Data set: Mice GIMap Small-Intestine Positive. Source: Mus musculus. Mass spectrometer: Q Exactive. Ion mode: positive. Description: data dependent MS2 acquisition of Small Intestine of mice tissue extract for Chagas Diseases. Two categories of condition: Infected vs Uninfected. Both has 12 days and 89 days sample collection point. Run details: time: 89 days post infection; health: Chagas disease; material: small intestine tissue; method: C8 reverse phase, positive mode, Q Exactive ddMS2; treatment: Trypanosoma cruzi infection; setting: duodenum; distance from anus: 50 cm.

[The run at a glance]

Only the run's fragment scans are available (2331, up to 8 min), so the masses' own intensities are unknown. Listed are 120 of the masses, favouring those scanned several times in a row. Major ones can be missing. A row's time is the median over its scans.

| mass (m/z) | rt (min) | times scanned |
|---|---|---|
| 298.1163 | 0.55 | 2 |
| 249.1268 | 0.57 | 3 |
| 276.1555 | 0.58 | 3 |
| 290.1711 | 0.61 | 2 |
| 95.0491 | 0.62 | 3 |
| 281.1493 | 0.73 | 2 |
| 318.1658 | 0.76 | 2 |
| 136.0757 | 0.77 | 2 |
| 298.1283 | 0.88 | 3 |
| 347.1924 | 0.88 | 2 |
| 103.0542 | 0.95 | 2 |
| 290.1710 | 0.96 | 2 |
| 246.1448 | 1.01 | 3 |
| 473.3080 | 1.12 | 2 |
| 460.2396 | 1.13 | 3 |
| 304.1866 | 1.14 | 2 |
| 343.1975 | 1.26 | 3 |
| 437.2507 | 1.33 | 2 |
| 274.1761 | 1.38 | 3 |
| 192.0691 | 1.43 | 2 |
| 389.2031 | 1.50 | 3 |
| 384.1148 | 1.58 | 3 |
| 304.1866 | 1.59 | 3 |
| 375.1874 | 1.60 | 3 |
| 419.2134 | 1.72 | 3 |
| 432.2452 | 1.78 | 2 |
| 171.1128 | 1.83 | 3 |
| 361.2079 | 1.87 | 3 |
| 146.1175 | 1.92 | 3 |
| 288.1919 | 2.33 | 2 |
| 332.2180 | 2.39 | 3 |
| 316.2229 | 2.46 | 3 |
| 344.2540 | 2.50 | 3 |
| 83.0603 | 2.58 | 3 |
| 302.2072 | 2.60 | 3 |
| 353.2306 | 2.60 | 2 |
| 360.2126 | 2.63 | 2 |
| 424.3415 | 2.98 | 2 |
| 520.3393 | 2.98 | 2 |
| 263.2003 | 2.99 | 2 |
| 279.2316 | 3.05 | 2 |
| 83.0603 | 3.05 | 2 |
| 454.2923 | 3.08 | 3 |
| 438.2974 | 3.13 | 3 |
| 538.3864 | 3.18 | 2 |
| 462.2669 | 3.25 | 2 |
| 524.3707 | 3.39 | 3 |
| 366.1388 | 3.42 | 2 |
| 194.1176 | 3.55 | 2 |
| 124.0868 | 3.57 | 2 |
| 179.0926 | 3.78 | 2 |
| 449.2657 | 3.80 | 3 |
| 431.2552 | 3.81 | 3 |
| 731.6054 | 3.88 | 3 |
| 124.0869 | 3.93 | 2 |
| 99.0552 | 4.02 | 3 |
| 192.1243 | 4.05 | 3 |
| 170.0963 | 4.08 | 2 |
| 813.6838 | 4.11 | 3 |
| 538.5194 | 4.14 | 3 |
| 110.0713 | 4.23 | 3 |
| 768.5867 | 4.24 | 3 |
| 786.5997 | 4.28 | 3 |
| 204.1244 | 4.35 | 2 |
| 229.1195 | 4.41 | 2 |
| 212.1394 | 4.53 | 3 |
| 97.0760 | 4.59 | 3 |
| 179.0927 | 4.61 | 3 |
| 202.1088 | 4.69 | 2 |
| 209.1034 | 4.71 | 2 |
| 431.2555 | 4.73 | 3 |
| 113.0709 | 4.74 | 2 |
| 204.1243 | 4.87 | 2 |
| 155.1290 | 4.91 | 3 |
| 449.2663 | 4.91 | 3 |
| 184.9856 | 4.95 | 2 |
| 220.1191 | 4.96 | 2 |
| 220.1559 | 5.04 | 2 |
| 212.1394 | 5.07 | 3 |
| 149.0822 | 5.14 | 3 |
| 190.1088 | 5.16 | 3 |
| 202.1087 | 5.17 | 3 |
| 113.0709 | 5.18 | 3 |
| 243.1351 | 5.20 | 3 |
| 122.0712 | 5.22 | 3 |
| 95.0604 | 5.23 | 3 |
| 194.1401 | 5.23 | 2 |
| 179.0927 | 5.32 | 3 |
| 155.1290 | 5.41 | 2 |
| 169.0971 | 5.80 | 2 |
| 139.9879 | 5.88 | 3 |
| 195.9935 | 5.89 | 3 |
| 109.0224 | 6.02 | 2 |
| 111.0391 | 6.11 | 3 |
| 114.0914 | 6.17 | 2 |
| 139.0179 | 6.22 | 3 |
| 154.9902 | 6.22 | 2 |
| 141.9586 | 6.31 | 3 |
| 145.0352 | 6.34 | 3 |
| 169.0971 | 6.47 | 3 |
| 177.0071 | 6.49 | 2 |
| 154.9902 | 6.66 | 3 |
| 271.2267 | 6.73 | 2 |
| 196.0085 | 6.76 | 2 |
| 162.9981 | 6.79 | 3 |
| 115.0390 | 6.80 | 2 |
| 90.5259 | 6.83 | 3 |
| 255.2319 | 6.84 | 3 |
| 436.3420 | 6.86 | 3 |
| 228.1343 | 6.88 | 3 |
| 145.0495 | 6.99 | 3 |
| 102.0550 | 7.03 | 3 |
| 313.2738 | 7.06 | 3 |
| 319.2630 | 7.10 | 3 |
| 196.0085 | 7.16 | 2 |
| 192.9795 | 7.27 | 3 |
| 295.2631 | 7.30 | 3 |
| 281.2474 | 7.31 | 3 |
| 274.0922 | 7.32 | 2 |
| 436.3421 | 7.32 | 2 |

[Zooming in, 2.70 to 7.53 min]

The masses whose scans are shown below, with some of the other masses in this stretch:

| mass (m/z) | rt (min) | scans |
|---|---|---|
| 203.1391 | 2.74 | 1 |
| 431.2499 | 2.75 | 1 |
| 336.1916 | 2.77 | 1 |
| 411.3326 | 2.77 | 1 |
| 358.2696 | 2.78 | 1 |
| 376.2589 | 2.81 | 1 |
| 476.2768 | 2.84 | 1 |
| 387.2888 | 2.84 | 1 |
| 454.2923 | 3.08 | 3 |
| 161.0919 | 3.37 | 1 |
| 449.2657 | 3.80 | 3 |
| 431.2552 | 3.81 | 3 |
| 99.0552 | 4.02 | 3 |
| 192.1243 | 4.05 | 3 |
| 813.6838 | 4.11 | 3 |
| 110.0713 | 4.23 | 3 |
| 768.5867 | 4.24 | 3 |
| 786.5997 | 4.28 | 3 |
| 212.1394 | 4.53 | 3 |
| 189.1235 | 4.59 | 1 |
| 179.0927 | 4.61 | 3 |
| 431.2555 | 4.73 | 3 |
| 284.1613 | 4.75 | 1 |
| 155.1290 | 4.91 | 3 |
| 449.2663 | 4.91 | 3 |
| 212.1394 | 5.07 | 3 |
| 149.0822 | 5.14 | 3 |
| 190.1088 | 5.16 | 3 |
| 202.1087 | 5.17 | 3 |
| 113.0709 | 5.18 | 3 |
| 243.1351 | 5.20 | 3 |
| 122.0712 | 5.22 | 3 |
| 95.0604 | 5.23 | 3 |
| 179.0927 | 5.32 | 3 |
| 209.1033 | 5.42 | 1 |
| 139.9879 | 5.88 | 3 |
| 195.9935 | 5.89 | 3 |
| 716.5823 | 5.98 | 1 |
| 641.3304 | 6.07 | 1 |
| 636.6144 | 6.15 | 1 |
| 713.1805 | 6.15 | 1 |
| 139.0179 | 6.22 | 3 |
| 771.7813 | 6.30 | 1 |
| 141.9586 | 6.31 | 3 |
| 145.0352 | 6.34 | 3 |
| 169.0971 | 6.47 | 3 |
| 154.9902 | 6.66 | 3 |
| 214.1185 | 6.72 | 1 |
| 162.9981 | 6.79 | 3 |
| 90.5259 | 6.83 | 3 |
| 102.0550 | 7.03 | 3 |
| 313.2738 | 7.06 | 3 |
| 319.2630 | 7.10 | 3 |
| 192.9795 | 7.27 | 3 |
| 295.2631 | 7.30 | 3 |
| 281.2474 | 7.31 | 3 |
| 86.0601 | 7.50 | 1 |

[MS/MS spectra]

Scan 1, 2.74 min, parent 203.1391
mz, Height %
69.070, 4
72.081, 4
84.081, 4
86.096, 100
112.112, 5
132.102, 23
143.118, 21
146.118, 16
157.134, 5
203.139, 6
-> Tentatively methyl (2S)-2-[(2-aminoacetyl)amino]-4-methylpentanoate, COC(=O)C(CC(C)C)NC(=O)CN or a related isomer (C9H18N2O3, [M+H]+). Confidence 0.63. Class: Carboxylic acids and derivatives.
Annotated peaks: 203.139: C9H19N2O3+ (precursor); 157.134: C8H17N2O+ (CH2O2 lost); 146.118: C7H16NO2+ (C2H3NO lost); 143.118: C7H15N2O+ (C2H4O2 lost); 132.102: C6H14NO2+ (C3H5NO lost); 112.112: C7H14N+ (C2H5NO3 lost); 86.096: C5H12N+; 72.081: C4H10N+; 69.070: C5H9+

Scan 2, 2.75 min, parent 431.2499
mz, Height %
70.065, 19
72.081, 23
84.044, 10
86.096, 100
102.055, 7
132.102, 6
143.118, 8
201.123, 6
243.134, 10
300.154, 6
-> Tentatively CCC(C)C(N)C(=O)NC(C)C(=O)NC(C(=O)NC(CCC(=O)O)C(=O)O)C(C)C or a related isomer (C19H34N4O7, [M+H]+). Confidence 0.52.
Annotated peaks: 243.134: C11H19N2O4+; 201.123: C9H17N2O3+; 143.118: C7H15N2O+; 132.102: C6H14NO2+; 102.055: C4H8NO2+; 86.096: C5H12N+; 84.044: C4H6NO+; 72.081: C4H10N+; 70.065: C4H8N+

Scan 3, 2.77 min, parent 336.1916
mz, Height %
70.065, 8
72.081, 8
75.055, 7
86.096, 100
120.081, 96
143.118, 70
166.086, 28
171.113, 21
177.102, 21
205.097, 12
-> Tentatively Gly-Leu-Phe, CC(C)CC(NC(=O)CN)C(=O)NC(Cc1ccccc1)C(=O)O or a related isomer (C17H25N3O4, [M+H]+). Confidence 0.51.
Possible structures for C17H25N3O4 [M+H]+ (probability): 29% Gly-Leu-Phe, CC(C)CC(NC(=O)CN)C(=O)NC(Cc1ccccc1)C(=O)O; 5% Gly-Phe-Leu, CC(C)CC(NC(=O)C(Cc1ccccc1)NC(=O)CN)C(=O)O; 5% Gly-Phe-Ile, CCC(C)C(NC(=O)C(Cc1ccccc1)NC(=O)CN)C(=O)O; 5% Gly-Ile-Phe, CCC(C)C(NC(=O)CN)C(=O)NC(Cc1ccccc1)C(=O)O; 56% something else
Annotated peaks: 205.097: C11H13N2O2+; 177.102: C10H13N2O+; 171.113: C8H15N2O2+; 166.086: C9H12NO2+; 143.118: C7H15N2O+; 120.081: C8H10N+; 86.096: C5H12N+; 75.055: C2H7N2O+; 72.081: C4H10N+; 70.065: C4H8N+

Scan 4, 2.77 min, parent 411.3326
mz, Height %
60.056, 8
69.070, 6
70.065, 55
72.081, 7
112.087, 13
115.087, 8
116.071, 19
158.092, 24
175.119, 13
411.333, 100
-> A weak lead: FA 16:1 amide of arginine, C22H42N4O3, [M+H]+. Confidence 0.79.
Annotated peaks: 411.333: C22H43N4O3+ (precursor); 175.119: C6H15N4O2+; 158.092: C6H12N3O2+; 116.071: C5H10NO2+; 115.087: C5H11N2O+; 112.087: C5H10N3+; 72.081: C4H10N+; 70.065: C4H8N+; 69.070: C5H9+

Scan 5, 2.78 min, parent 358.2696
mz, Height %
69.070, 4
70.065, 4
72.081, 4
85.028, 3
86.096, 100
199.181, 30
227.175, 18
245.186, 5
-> C18H36N3O4+; most likely C18H35N3O4 as [M+H]+. No structure assigned. Confidence 0.98.
Possible structures for C18H35N3O4 [M+H]+ (probability): 15% Leu-leu-leu, CC(C)CC(N)C(=O)NC(CC(C)C)C(=O)NC(CC(C)C)C(=O)O; 4% Ile-Ile-Ile, CCC(C)C(N)C(=O)NC(C(=O)NC(C(=O)O)C(C)CC)C(C)CC; 81% something else
Annotated peaks: 245.186: C12H25N2O3+; 227.175: C12H23N2O2+; 199.181: C11H23N2O+; 86.096: C5H12N+; 72.081: C4H10N+; 69.070: C5H9+

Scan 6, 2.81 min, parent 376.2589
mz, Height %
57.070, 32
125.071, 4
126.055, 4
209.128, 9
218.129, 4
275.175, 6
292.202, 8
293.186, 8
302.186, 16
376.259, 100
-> [M+H]+ of C21H33N3O3, probably CC(C)(C)C(=O)Nc1cc(NC(=O)C(C)(C)C)cc(NC(=O)C(C)(C)C)c1. Confidence 0.75. Class: Benzene and substituted derivatives.
Possible structures for C21H33N3O3 [M+H]+ (probability): 75% CC(C)(C)C(=O)Nc1cc(NC(=O)C(C)(C)C)cc(NC(=O)C(C)(C)C)c1; 25% something else
Annotated peaks: 376.259: C21H34N3O3+ (precursor); 302.186: C17H24N3O2+ (C4H10O lost); 293.186: C16H25N2O3+ (C5H9N lost); 292.202: C16H26N3O2+ (piece *Nc1cc(NC(=O)C(C)(C)C)cc(NC(=O)C(C)(C)C)c1); 275.175: C16H23N2O2+ (piece *c1cc(NC(=O)C(C)(C)C)cc(NC(=O)C(C)(C)C)c1); 218.129: C12H16N3O+; 209.128: C11H17N2O2+; 126.055: C6H8NO2+; 125.071: C6H9N2O+; 57.070: C4H9+ (piece *C(C)(C)C)

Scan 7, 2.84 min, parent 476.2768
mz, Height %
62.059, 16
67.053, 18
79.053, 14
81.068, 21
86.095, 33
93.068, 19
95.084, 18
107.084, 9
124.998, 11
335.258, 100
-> Composition C23H43NO7P+; not identified further.

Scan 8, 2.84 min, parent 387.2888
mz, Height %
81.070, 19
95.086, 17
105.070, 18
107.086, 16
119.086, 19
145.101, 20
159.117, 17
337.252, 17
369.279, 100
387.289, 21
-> Likely COC(=O)CCC(C)C1CCC2C3C(O)C(O)C4CC(O)CCC4(C)C3CCC12C or a close isomer (C25H42O5, [M+H-2H2O]+). Confidence 0.81. Class: Steroids and steroid derivatives.
Possible structures (probability): 22% COC(=O)CCC(C)C1CCC2C3C(O)C(O)C4CC(O)CCC4(C)C3CCC12C as [M+H-2H2O]+; 8% COC(=O)CCC(C)C1CCC2C3C(O)CC4(O)CC(O)CCC4(C)C3CCC12C as [M+H-2H2O]+; 4% COC(=O)CCC(C)C1CCC2C3CC(=O)C4CC(O)CCC4(C)C3CCC12C as [M+H-H2O]+; 66% something else
Annotated peaks: 387.289: C25H39O3+ (precursor); 369.279: C25H37O2+ (H2O lost); 337.252: C24H33O+; 159.117: C12H15+; 145.101: C11H13+; 119.086: C9H11+; 107.086: C8H11+; 105.070: C8H9+; 95.086: C7H11+; 81.070: C6H9+

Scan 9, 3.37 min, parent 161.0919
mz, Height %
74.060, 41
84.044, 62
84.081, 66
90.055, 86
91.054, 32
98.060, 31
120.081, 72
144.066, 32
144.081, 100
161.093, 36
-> C6H13N2O3+; most likely C6H12N2O3 as [M+H]+. No structure assigned.

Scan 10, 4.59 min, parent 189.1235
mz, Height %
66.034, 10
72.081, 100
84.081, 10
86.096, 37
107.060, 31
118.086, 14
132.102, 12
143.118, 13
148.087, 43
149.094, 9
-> Neutral losses: CH2O2 to 143.118. By mass alone: 143.118 C7H15N2O+, 132.102 C6H14NO2+, 118.086 C5H12NO2+, 86.096 C5H12N+, 84.081 C5H10N+, 72.081 C4H10N+.

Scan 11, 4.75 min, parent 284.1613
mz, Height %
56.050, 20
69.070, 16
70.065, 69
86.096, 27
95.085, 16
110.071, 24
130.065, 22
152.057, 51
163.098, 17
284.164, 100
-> By mass alone: 163.098 C8H11N4+, 130.065 C9H8N+, 110.071 C5H8N3+, 95.085 C7H11+, 86.096 C5H12N+, 70.065 C4H8N+, 69.070 C5H9+, 56.050 C3H6N+.

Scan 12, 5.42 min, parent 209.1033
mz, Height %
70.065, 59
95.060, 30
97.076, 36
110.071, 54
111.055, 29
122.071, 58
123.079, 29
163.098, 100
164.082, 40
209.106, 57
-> Neutral losses: CH3NO to 164.082, CH2O2 to 163.098. Tentative formulas, best first: C9H13N4O2+, score 0.85. The first would be C9H12N4O2 as [M+H]+. Under C9H13N4O2+: peaks explained: 164.082 C8H10N3O+, 163.098 C8H11N4+, 122.071 C6H8N3+, 111.055 C5H7N2O+, 110.071 C5H8N3+, 97.076 C5H9N2+, 95.060 C5H7N2+, 70.065 C4H8N+.

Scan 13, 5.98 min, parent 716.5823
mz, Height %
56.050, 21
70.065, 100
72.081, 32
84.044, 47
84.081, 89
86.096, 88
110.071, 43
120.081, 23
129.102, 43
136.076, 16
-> By mass alone: 136.076 C8H10NO+, 129.102 C6H13N2O+, 120.081 C8H10N+, 110.071 C5H8N3+, 86.096 C5H12N+, 84.081 C5H10N+, 84.044 C4H6NO+, 72.081 C4H10N+, 70.065 C4H8N+, 56.050 C3H6N+.

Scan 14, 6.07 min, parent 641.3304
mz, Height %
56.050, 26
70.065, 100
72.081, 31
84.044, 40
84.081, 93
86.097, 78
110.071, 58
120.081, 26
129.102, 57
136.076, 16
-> By mass alone: 136.076 C8H10NO+, 129.102 C6H13N2O+, 120.081 C8H10N+, 110.071 C5H8N3+, 86.097 C5H12N+, 84.081 C5H10N+, 84.044 C4H6NO+, 72.081 C4H10N+, 70.065 C4H8N+, 56.050 C3H6N+.

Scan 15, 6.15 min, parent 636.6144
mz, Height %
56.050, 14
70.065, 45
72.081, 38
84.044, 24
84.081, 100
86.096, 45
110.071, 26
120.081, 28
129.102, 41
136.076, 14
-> By mass alone: 136.076 C8H10NO+, 129.102 C6H13N2O+, 120.081 C8H10N+, 110.071 C5H8N3+, 86.096 C5H12N+, 84.081 C5H10N+, 84.044 C4H6NO+, 72.081 C4H10N+, 70.065 C4H8N+, 56.050 C3H6N+.

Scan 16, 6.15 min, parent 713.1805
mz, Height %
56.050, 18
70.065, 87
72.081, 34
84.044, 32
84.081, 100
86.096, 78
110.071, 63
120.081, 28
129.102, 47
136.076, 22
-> By mass alone: 136.076 C8H10NO+, 129.102 C6H13N2O+, 120.081 C8H10N+, 110.071 C5H8N3+, 86.096 C5H12N+, 84.081 C5H10N+, 84.044 C4H6NO+, 72.081 C4H10N+, 70.065 C4H8N+, 56.050 C3H6N+.

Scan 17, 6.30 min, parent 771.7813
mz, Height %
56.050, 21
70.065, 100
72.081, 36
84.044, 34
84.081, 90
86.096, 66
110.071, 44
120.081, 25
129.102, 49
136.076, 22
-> By mass alone: 136.076 C8H10NO+, 129.102 C6H13N2O+, 120.081 C8H10N+, 110.071 C5H8N3+, 86.096 C5H12N+, 84.081 C5H10N+, 84.044 C4H6NO+, 72.081 C4H10N+, 70.065 C4H8N+, 56.050 C3H6N+.

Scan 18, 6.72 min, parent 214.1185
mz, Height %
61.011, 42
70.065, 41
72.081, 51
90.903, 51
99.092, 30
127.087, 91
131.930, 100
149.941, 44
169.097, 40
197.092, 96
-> Tentative composition C9H16N3O3+. This spectrum alone may not be enough to confirm it. Confidence 0.81.
Annotated peaks: 197.092: C9H13N2O3+ (NH3 lost); 169.097: C8H13N2O2+ (CH3NO lost); 127.087: C6H11N2O+ (C3H5NO2 lost); 99.092: C5H11N2+; 72.081: C4H10N+; 70.065: C4H8N+

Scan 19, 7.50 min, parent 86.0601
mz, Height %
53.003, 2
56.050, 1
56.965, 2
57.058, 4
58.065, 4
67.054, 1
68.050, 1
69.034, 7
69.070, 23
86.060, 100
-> C4H8NO+; most likely C4H7NO as [M+H]+. No structure assigned.

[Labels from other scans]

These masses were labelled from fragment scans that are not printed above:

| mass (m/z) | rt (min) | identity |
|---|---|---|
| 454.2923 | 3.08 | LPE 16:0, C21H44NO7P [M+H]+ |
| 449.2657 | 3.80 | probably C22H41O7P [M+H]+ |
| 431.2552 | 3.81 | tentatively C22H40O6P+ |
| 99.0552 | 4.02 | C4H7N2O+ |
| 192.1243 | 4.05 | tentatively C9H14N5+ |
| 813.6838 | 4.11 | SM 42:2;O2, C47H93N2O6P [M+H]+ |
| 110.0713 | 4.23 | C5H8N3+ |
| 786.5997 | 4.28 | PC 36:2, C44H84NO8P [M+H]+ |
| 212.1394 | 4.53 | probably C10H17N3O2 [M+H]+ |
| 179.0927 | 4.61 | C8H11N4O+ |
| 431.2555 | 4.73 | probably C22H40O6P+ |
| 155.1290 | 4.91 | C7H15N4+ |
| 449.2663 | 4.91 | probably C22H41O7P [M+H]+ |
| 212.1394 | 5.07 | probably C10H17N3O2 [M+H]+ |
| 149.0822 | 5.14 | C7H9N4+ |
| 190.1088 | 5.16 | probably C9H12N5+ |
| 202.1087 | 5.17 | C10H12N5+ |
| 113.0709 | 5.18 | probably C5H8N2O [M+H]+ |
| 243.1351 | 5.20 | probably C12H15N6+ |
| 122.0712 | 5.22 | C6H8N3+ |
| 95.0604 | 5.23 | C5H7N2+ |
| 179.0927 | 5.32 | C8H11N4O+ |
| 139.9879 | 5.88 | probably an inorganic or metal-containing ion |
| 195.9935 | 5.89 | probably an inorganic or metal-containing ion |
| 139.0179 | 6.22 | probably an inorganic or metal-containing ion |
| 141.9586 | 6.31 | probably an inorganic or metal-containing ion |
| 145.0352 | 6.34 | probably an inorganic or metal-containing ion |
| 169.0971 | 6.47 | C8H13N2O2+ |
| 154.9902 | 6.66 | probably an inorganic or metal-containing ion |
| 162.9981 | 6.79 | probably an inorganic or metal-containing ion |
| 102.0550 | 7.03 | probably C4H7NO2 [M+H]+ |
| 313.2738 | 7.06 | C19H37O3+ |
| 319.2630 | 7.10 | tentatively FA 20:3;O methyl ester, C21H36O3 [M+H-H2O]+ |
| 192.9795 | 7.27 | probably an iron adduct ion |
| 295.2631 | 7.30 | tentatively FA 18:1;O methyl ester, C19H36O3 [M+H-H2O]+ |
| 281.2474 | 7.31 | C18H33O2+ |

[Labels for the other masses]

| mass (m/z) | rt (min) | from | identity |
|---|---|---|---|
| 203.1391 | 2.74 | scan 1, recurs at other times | tentatively methyl (2S)-2-[(2-aminoacetyl)amino]-4-methylpentanoate or an isomer, C9H18N2O3 [M+H]+ (perhaps background, or a peak's tail) |
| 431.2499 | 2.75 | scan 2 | tentatively CCC(C)C(N)C(=O)NC(C)C(=O)NC(C(=O)NC(CCC(=O)O)C(=O)O)C(C)C or an isomer, C19H34N4O7 [M+H]+ |
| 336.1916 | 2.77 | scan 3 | tentatively Gly-Leu-Phe or an isomer, C17H25N3O4 [M+H]+ |
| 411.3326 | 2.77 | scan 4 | tentatively FA 16:1 amide of arginine, C22H42N4O3 [M+H]+ |
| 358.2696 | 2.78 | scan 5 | probably C18H35N3O4 [M+H]+ |
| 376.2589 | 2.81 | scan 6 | likely CC(C)(C)C(=O)Nc1cc(NC(=O)C(C)(C)C)cc(NC(=O)C(C)(C)C)c1, C21H33N3O3 [M+H]+, usually a lab contaminant |
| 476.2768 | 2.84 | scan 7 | probably C23H43NO7P+ |
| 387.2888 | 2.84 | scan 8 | likely COC(=O)CCC(C)C1CCC2C3C(O)C(O)C4CC(O)CCC4(C)C3CCC12C or an isomer, C25H42O5 [M+H-2H2O]+ |
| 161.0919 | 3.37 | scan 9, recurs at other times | probably C6H12N2O3 [M+H]+ (perhaps background, or a peak's tail) |
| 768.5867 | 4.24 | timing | probably [M+H-H2O]+ of the molecule that gives 786.5997 (PC 36:2) |
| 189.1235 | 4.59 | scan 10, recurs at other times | unknown (perhaps background, or a peak's tail) |
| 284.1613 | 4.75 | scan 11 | unknown |
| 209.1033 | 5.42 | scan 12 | unknown |
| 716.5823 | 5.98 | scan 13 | unknown |
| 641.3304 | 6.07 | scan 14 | unknown |
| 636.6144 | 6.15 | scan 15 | unknown |
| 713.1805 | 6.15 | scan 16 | unknown |
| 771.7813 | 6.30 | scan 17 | unknown |
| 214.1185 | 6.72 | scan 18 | tentatively C9H16N3O3+ |
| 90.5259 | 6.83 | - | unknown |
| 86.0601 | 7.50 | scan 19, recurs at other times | probably C4H7NO [M+H]+ (perhaps background, or a peak's tail) |

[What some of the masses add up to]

- At 4.28 min, 2 masses probably come from one molecule, PC 36:2 (C44H84NO8P): 786.5997 [M+H]+ and 768.5867 [M+H-H2O]+.